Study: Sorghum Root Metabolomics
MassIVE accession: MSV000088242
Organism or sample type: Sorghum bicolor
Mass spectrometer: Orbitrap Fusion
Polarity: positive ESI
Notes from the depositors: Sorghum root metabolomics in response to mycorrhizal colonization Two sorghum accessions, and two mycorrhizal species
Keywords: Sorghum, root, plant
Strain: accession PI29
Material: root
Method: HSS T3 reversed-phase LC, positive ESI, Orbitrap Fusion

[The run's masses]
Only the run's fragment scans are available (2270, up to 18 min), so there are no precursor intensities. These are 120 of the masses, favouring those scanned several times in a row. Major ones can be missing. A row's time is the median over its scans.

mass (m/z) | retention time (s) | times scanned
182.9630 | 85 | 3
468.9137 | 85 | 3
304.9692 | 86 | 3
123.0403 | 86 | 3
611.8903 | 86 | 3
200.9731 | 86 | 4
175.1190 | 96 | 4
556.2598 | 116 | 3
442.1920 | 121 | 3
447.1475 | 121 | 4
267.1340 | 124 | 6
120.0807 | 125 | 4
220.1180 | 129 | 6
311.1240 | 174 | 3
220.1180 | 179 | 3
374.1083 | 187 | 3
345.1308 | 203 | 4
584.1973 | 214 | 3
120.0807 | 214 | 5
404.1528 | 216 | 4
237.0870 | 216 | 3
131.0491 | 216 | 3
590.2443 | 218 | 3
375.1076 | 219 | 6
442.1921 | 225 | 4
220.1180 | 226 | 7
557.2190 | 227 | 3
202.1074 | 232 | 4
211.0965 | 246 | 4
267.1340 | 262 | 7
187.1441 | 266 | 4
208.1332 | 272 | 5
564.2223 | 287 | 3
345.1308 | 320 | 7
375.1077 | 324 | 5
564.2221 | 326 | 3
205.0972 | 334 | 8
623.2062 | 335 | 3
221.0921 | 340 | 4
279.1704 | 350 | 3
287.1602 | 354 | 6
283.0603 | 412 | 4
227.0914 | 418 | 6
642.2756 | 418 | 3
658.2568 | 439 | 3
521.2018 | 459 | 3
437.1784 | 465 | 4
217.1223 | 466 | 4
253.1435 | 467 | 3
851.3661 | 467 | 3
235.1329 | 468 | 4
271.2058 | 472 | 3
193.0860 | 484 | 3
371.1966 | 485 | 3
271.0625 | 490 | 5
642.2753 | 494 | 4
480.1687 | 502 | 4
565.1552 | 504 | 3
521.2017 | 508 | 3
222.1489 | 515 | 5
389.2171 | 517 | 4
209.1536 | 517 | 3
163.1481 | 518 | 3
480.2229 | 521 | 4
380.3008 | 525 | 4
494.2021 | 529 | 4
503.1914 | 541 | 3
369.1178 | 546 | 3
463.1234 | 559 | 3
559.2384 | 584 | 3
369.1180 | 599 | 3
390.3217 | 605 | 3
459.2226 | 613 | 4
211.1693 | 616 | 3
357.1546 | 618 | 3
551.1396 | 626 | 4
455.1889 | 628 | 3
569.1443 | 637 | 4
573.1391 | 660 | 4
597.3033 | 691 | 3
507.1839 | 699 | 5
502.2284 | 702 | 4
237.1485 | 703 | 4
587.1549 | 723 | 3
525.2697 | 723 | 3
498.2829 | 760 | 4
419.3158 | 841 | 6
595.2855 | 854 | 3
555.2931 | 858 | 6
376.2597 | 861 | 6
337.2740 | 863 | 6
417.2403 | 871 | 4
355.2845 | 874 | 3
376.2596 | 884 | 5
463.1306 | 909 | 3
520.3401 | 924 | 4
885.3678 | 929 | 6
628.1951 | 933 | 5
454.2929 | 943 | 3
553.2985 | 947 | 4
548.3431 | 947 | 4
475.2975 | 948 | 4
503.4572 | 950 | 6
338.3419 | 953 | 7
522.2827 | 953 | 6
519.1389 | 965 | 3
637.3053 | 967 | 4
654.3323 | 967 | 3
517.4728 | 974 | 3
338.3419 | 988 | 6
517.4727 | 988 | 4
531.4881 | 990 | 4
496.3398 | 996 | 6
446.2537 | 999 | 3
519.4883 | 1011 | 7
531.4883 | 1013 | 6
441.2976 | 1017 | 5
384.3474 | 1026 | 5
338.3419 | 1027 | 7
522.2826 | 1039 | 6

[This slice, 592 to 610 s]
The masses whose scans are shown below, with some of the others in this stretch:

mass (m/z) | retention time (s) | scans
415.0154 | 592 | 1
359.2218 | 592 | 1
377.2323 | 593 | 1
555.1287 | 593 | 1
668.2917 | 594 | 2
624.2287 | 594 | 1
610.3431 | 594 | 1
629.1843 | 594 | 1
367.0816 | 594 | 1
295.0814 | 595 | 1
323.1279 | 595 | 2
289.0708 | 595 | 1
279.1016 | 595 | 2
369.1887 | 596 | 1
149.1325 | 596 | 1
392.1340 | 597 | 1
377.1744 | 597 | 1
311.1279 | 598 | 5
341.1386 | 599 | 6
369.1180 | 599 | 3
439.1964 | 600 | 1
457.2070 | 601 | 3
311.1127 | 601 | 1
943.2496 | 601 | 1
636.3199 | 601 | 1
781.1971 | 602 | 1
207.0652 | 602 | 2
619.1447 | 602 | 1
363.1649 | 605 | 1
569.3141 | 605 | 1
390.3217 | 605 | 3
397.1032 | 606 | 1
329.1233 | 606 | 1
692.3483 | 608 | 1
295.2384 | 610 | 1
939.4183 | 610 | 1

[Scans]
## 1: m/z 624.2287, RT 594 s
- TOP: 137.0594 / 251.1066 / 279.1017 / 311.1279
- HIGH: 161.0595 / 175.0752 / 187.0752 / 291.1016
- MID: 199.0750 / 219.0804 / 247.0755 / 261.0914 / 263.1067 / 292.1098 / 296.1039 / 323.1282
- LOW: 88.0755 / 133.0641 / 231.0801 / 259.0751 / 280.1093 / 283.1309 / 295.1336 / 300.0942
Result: Ion C29H38NO14+, likely [M+NH4]+ of C29H34O14; structure open. Estimated probability 0.91.
Candidates for C29H34O14 [M+NH4]+, with the chance of each: COc1cc(C2Oc3c(OC)cc(C=CCOC4OC(COC(=O)CC(=O)O)C(O)C(O)C4O)cc3C2CO)ccc1O (in silico): 0.10 | other: 0.90
Peak assignments: m/z 311.1279 C19H19O4+ | m/z 291.1016 C19H15O3+ | m/z 279.1017 C18H15O3+ | m/z 263.1067 C18H15O2+ | m/z 251.1066 C17H15O2+ | m/z 247.0755 C17H11O2+ | m/z 219.0804 C16H11O+ | m/z 199.0750 C13H11O2+ | m/z 187.0752 C12H11O2+ | m/z 175.0752 C11H11O2+ | m/z 161.0595 C10H9O2+ | m/z 137.0594 C8H9O2+

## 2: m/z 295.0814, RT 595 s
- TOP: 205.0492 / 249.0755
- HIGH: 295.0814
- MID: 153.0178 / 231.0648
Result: Ion C14H15O7+, likely [M+H]+ of C14H14O7; structure open. Estimated probability 0.99.
Candidates for C14H14O7 [M+H]+, with the chance of each: O=C(O)C(O)CCCc1cc(=O)c2c(O)cc(O)cc2o1 (in silico): 0.15 | other: 0.85
Peak assignments: m/z 295.0814 precursor | m/z 249.0755 C13H13O5+ loss of CH2O2 | m/z 231.0648 C13H11O4+ loss of CH2O2 + H2O | m/z 205.0492 C11H9O4+ loss of C3H6O3 | m/z 153.0178 C7H5O4+

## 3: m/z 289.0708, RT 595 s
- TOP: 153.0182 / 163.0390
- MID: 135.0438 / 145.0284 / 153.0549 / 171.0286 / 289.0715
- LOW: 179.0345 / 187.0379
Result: Level 2: Eriodictyol | C15H12O6 | [M+H]+ | O=C1CC(c2ccc(O)c(O)c2)Oc2cc(O)cc(O)c21 The isomer O=C1c2cc(O)cc(O)c2OCC1c1ccc(O)c(O)c1 fits about as well.
Peak assignments: m/z 289.0715 precursor | m/z 187.0379 C11H7O3+ | m/z 171.0286 C7H7O5+ | m/z 163.0390 C9H7O3+ | m/z 153.0182 C7H5O4+ | m/z 145.0284 C9H5O2+ | m/z 135.0438 C8H7O2+

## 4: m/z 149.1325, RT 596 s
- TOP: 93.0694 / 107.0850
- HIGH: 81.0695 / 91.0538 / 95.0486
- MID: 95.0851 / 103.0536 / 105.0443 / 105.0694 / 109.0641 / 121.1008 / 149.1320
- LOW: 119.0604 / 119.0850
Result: Composition C11H17+; not identified further. Estimated probability 1.00.
Peak assignments: m/z 149.1320 precursor | m/z 121.1008 C9H13+ loss of C2H4 | m/z 107.0850 C8H11+ loss of C3H6 | m/z 105.0694 C8H9+ loss of C3H8 | m/z 95.0851 C7H11+ loss of C4H6 | m/z 93.0694 C7H9+ loss of C4H8 | m/z 91.0538 C7H7+ loss of C4H10 | m/z 81.0695 C6H9+ loss of C5H8

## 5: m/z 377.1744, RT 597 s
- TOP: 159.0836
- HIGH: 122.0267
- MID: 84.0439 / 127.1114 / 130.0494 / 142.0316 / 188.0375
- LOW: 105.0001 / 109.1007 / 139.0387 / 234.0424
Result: Ion C16H29N2O6S+, likely [M+H]+ of C16H28N2O6S; structure open. Estimated probability 0.91.
Peak assignments: m/z 188.0375 C7H10NO3S+ | m/z 159.0836 C8H15OS+ | m/z 142.0316 C6H8NOS+ | m/z 130.0494 C5H8NO3+ | m/z 127.1114 C8H15O+ | m/z 122.0267 C3H8NO2S+ | m/z 84.0439 C4H6NO+

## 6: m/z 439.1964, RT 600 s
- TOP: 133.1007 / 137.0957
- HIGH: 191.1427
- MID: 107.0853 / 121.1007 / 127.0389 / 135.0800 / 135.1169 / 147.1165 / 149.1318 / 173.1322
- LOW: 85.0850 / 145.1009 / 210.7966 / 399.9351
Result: Composition C22H31O9+; not identified further. Estimated probability 0.94.
Peak assignments: m/z 191.1427 C13H19O+ | m/z 173.1322 C13H17+ | m/z 149.1318 C11H17+ | m/z 147.1165 C11H15+ | m/z 145.1009 C11H13+ | m/z 137.0957 C9H13O+ | m/z 135.1169 C10H15+ | m/z 135.0800 C9H11O+ | m/z 133.1007 C10H13+ | m/z 127.0389 C6H7O3+ | m/z 121.1007 C9H13+ | m/z 107.0853 C8H11+

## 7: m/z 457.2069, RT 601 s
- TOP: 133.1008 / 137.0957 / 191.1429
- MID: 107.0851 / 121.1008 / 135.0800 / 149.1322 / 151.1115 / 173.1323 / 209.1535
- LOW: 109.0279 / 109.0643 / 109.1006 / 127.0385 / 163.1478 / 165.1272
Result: Composition C22H33O10+; not identified further. Estimated probability 1.00.
Peak assignments: m/z 209.1535 C13H21O2+ | m/z 191.1429 C13H19O+ | m/z 173.1323 C13H17+ | m/z 165.1272 C11H17O+ | m/z 151.1115 C10H15O+ | m/z 149.1322 C11H17+ | m/z 137.0957 C9H13O+ | m/z 135.0800 C9H11O+ | m/z 133.1008 C10H13+ | m/z 127.0385 C6H7O3+ | m/z 121.1008 C9H13+ | m/z 107.0851 C8H11+

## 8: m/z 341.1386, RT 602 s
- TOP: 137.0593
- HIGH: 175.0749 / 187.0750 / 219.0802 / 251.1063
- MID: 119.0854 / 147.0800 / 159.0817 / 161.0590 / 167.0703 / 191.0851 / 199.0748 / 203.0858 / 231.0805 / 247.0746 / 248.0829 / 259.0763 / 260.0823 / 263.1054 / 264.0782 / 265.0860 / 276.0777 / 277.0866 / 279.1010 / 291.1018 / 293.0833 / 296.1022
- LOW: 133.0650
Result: Composition C20H21O5+; not identified further. Estimated probability 1.00.
Peak assignments: m/z 291.1018 C19H15O3+ | m/z 279.1010 C18H15O3+ loss of C2H6O2 | m/z 276.0777 C18H12O3+• | m/z 265.0860 C17H13O3+ loss of C3H8O2 | m/z 264.0782 C17H12O3+• | m/z 263.1054 C18H15O2+ loss of C2H6O3 | m/z 251.1063 C17H15O2+ loss of C3H6O3 | m/z 247.0746 C17H11O2+ | m/z 231.0805 C17H11O+ | m/z 219.0802 C16H11O+ | m/z 203.0858 C16H11+ | m/z 199.0748 C13H11O2+ | m/z 191.0851 C15H11+ | m/z 187.0750 C12H11O2+ | m/z 175.0749 C11H11O2+ | m/z 167.0703 C9H11O3+ | m/z 161.0590 C10H9O2+ | m/z 147.0800 C10H11O+ | m/z 137.0593 C8H9O2+ | m/z 133.0650 C9H9O+ | m/z 119.0854 C9H11+

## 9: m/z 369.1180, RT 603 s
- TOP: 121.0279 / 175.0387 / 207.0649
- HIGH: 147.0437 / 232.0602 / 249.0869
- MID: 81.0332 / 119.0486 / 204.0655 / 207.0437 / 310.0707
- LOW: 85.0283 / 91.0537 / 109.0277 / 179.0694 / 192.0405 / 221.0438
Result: Composition C17H21O9+; not identified further. Estimated probability 0.99.
Peak assignments: m/z 221.0438 C11H9O5+ | m/z 207.0649 C11H11O4+ | m/z 179.0694 C10H11O3+ | m/z 175.0387 C10H7O3+ | m/z 147.0437 C9H7O2+ | m/z 121.0279 C7H5O2+ | m/z 119.0486 C8H7O+ | m/z 109.0277 C6H5O2+ | m/z 91.0537 C7H7+ | m/z 81.0332 C5H5O+

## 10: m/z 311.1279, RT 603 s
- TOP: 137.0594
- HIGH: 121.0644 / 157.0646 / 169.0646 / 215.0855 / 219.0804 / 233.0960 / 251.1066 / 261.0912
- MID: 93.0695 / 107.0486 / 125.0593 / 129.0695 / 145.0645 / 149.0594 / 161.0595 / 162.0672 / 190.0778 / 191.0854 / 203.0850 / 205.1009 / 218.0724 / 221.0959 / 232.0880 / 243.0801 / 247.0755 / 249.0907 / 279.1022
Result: Composition C19H19O4+; not identified further. Estimated probability 1.00.
Peak assignments: m/z 261.0912 C18H13O2+ | m/z 251.1066 C17H15O2+ loss of C2H4O2 | m/z 249.0907 C17H13O2+ loss of C2H6O2 | m/z 247.0755 C17H11O2+ | m/z 243.0801 C18H11O+ | m/z 233.0960 C17H13O+ loss of C2H6O3 | m/z 221.0959 C16H13O+ loss of C3H6O3 | m/z 219.0804 C16H11O+ loss of C3H8O3 | m/z 218.0724 C16H10O+• | m/z 215.0855 C17H11+ | m/z 205.1009 C16H13+ | m/z 203.0850 C16H11+ | m/z 191.0854 C15H11+ | m/z 190.0778 C15H10+• | m/z 169.0646 C12H9O+ | m/z 162.0672 C10H10O2+• | m/z 161.0595 C10H9O2+ | m/z 157.0646 C11H9O+ | m/z 149.0594 C9H9O2+ | m/z 145.0645 C10H9O+ | m/z 137.0594 C8H9O2+ | m/z 129.0695 C10H9+ | m/z 125.0593 C7H9O2+ | m/z 121.0644 C8H9O+ | m/z 107.0486 C7H7O+ | m/z 93.0695 C7H9+

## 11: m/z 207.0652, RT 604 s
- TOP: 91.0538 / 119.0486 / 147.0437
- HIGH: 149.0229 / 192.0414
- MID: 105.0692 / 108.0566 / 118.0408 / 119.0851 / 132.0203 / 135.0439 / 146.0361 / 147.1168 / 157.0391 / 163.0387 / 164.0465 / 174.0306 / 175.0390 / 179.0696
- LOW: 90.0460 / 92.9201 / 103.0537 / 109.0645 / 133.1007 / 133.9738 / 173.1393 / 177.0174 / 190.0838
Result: Composition C11H11O4+; not identified further. Estimated probability 1.00. Class: Cinnamic acids and derivatives. May be an in-source fragment.
Peak assignments: m/z 192.0414 C10H8O4+• | m/z 179.0696 C10H11O3+ loss of CO | m/z 177.0174 C9H5O4+ loss of C2H6 | m/z 175.0390 C10H7O3+ loss of CH4O | m/z 174.0306 C10H6O3+• | m/z 164.0465 C9H8O3+• | m/z 163.0387 C9H7O3+ loss of C2H4O | m/z 149.0229 C8H5O3+ loss of C3H6O | m/z 147.0437 C9H7O2+ loss of C2H4O2 | m/z 146.0361 C9H6O2+• | m/z 135.0439 C8H7O2+ loss of C3H4O2 | m/z 119.0851 C9H11+ loss of C2O4 | m/z 119.0486 C8H7O+ loss of C3H4O3 | m/z 118.0408 C8H6O+• | m/z 109.0645 C7H9O+ loss of C4H2O3 | m/z 105.0692 C8H9+ | m/z 91.0538 C7H7+

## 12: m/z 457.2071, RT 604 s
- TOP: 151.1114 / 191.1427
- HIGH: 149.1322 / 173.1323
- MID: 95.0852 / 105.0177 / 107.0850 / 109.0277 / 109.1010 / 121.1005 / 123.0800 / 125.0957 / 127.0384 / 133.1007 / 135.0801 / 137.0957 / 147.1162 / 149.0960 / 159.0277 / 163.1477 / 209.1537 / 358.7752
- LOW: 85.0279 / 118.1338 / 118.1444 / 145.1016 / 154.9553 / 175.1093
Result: Ion C22H33O10+, likely [M+H]+ of C22H32O10; structure open. Estimated probability 0.93.
Candidates for C22H32O10 [M+H]+, with the chance of each: CC1=CC(=O)CC(C)(C)C1C=CC(C)OC1OC(COC(=O)CC(=O)O)C(O)C(O)C1O (in silico): 0.19 | other: 0.81
Peak assignments: m/z 209.1537 C13H21O2+ | m/z 191.1427 C13H19O+ | m/z 173.1323 C13H17+ | m/z 163.1477 C12H19+ | m/z 159.0277 C6H7O5+ | m/z 151.1114 C10H15O+ | m/z 149.1322 C11H17+ | m/z 149.0960 C10H13O+ | m/z 147.1162 C11H15+ | m/z 145.1016 C11H13+ | m/z 137.0957 C9H13O+ | m/z 135.0801 C9H11O+ | m/z 133.1007 C10H13+ | m/z 127.0384 C6H7O3+ | m/z 125.0957 C8H13O+ | m/z 123.0800 C8H11O+ | m/z 121.1005 C9H13+ | m/z 109.1010 C8H13+ | m/z 109.0277 C6H5O2+ | m/z 107.0850 C8H11+ | m/z 105.0177 C3H5O4+ | m/z 95.0852 C7H11+ | m/z 85.0279 C4H5O2+

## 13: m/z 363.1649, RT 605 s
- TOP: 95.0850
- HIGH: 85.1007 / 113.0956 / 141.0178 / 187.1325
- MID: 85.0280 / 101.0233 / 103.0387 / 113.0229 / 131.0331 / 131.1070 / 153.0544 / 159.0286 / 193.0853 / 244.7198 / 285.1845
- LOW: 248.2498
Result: Composition C16H27O9+; not identified further. Estimated probability 1.00.
Peak assignments: m/z 193.0853 C11H13O3+ | m/z 187.1325 C10H19O3+ | m/z 159.0286 C6H7O5+ | m/z 153.0544 C8H9O3+ | m/z 141.0178 C6H5O4+ | m/z 131.1070 C7H15O2+ | m/z 131.0331 C5H7O4+ | m/z 113.0956 C7H13O+ | m/z 113.0229 C5H5O3+ | m/z 103.0387 C4H7O3+ | m/z 101.0233 C4H5O3+ | m/z 95.0850 C7H11+ | m/z 85.1007 C6H13+ | m/z 85.0280 C4H5O2+

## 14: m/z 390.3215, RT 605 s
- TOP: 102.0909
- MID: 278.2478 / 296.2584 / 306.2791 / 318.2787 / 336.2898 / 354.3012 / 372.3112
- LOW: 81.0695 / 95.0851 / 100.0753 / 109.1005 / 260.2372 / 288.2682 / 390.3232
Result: Ion C21H44NO5+, likely [M+H]+ of C21H43NO5; structure open. Estimated probability 0.81.
Peak assignments: m/z 390.3232 precursor | m/z 318.2787 C21H36NO+ | m/z 306.2791 C20H36NO+ | m/z 296.2584 C18H34NO2+ | m/z 278.2478 C18H32NO+ | m/z 260.2372 C18H30N+ | m/z 102.0909 C5H12NO+ | m/z 100.0753 C5H10NO+ | m/z 95.0851 C7H11+

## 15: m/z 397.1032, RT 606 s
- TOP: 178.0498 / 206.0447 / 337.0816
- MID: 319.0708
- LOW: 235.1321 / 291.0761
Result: Losses from the precursor: C2H4O2 to 337.0816. Candidate ion formulas, none certain: C20H17N2O7+ 0.78. Top candidate: [M+H]+ of C20H16N2O7. Under C20H17N2O7+: fragments: 337.0816 C18H13N2O5+, 319.0708 C18H11N2O4+, 206.0447 C10H8NO4+, 178.0498 C9H8NO3+. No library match.

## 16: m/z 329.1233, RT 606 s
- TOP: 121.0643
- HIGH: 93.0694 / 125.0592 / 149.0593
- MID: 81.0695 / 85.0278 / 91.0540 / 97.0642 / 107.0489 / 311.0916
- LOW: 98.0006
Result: Composition C15H21O8+; not identified further. Estimated probability 1.00.
Candidates for C15H22O9 [M+H-H2O]+, with the chance of each: aucubin, OCC1=CC(O)C2C=COC(OC3OC(CO)C(O)C(O)C3O)C12: 0.49 | other: 0.51
Peak assignments: m/z 149.0593 C9H9O2+ | m/z 125.0592 C7H9O2+ | m/z 121.0643 C8H9O+ | m/z 107.0489 C7H7O+ | m/z 97.0642 C6H9O+ | m/z 93.0694 C7H9+ | m/z 91.0540 C7H7+ | m/z 85.0278 C4H5O2+ | m/z 81.0695 C6H9+

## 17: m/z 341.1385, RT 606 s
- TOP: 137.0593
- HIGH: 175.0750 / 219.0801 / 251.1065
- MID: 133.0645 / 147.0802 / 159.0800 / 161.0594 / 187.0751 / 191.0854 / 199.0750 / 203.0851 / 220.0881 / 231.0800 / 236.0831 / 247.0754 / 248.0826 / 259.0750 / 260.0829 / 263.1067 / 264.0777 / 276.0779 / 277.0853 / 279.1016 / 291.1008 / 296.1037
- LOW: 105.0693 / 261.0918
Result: Composition C20H21O5+; not identified further. Estimated probability 1.00.
Peak assignments: m/z 291.1008 C19H15O3+ | m/z 279.1016 C18H15O3+ loss of C2H6O2 | m/z 277.0853 C18H13O3+ | m/z 263.1067 C18H15O2+ loss of C2H6O3 | m/z 259.0750 C18H11O2+ | m/z 251.1065 C17H15O2+ loss of C3H6O3 | m/z 247.0754 C17H11O2+ | m/z 231.0800 C17H11O+ | m/z 219.0801 C16H11O+ | m/z 203.0851 C16H11+ | m/z 199.0750 C13H11O2+ | m/z 191.0854 C15H11+ | m/z 187.0751 C12H11O2+ | m/z 175.0750 C11H11O2+ | m/z 161.0594 C10H9O2+ | m/z 159.0800 C11H11O+ | m/z 147.0802 C10H11O+ | m/z 137.0593 C8H9O2+ | m/z 133.0645 C9H9O+ | m/z 105.0693 C8H9+

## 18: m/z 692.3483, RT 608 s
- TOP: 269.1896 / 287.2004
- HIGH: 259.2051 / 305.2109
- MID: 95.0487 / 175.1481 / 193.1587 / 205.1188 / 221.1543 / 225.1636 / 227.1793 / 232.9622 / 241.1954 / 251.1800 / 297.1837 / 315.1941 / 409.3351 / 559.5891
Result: Ion C32H54NO15+, likely [M+NH4]+ of C32H50O15; structure open. Estimated probability 0.90.
Peak assignments: m/z 315.1941 C20H27O3+ | m/z 305.2109 C19H29O3+ | m/z 297.1837 C20H25O2+ | m/z 287.2004 C19H27O2+ | m/z 269.1896 C19H25O+ | m/z 259.2051 C18H27O+ | m/z 241.1954 C18H25+ | m/z 227.1793 C17H23+ | m/z 225.1636 C17H21+ | m/z 193.1587 C13H21O+ | m/z 175.1481 C13H19+ | m/z 95.0487 C6H7O+

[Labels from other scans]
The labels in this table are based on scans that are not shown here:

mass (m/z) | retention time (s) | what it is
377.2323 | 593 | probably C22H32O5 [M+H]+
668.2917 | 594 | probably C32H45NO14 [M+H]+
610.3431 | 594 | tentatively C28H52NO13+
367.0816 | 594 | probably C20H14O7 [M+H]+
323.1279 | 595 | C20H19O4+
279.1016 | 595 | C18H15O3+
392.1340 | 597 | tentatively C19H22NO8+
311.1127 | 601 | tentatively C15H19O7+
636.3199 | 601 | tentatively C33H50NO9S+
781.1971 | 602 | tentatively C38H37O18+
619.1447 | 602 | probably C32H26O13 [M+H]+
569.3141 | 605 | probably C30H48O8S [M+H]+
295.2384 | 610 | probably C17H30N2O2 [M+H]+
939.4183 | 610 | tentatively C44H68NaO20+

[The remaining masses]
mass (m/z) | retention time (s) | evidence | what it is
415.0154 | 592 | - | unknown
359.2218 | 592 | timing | probably [M+H-H2O]+ of the molecule that gives 377.2323 (C22H32O5)
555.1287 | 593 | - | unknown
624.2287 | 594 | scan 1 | probably C29H34O14 [M+NH4]+
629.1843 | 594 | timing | probably [M+Na]+ of the molecule that gives 624.2287 (C29H34O14)
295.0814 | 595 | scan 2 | probably C14H14O7 [M+H]+
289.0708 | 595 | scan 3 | putatively Eriodictyol or an isomer, C15H12O6 [M+H]+
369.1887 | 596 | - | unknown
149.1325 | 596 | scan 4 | C11H17+
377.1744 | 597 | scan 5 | probably C16H28N2O6S [M+H]+
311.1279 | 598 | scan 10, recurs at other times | C19H19O4+ (perhaps background, or a peak's tail)
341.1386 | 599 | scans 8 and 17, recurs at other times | C20H21O5+ (perhaps background, or a peak's tail)
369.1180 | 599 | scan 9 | C17H21O9+
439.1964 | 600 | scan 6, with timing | probably [M+H-H2O]+ of the molecule that gives 457.2070 (C22H32O10)
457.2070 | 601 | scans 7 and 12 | probably C22H32O10 [M+H]+
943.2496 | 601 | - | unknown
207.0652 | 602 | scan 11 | C11H11O4+
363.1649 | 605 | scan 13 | C16H27O9+
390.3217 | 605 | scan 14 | probably C21H43NO5 [M+H]+
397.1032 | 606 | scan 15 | unknown
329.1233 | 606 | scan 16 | C15H21O8+
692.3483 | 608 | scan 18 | probably C32H50O15 [M+NH4]+

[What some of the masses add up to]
- At 593 s, 2 masses probably come from one molecule, C22H32O5: 377.2323 [M+H]+ and 359.2218 [M+H-H2O]+.
- At 594 s, 2 masses probably come from one molecule, C29H34O14: 624.2287 [M+NH4]+ and 629.1843 [M+Na]+.
- At 601 s, 2 masses probably come from one molecule, C22H32O10: 457.2070 [M+H]+ and 439.1964 [M+H-H2O]+.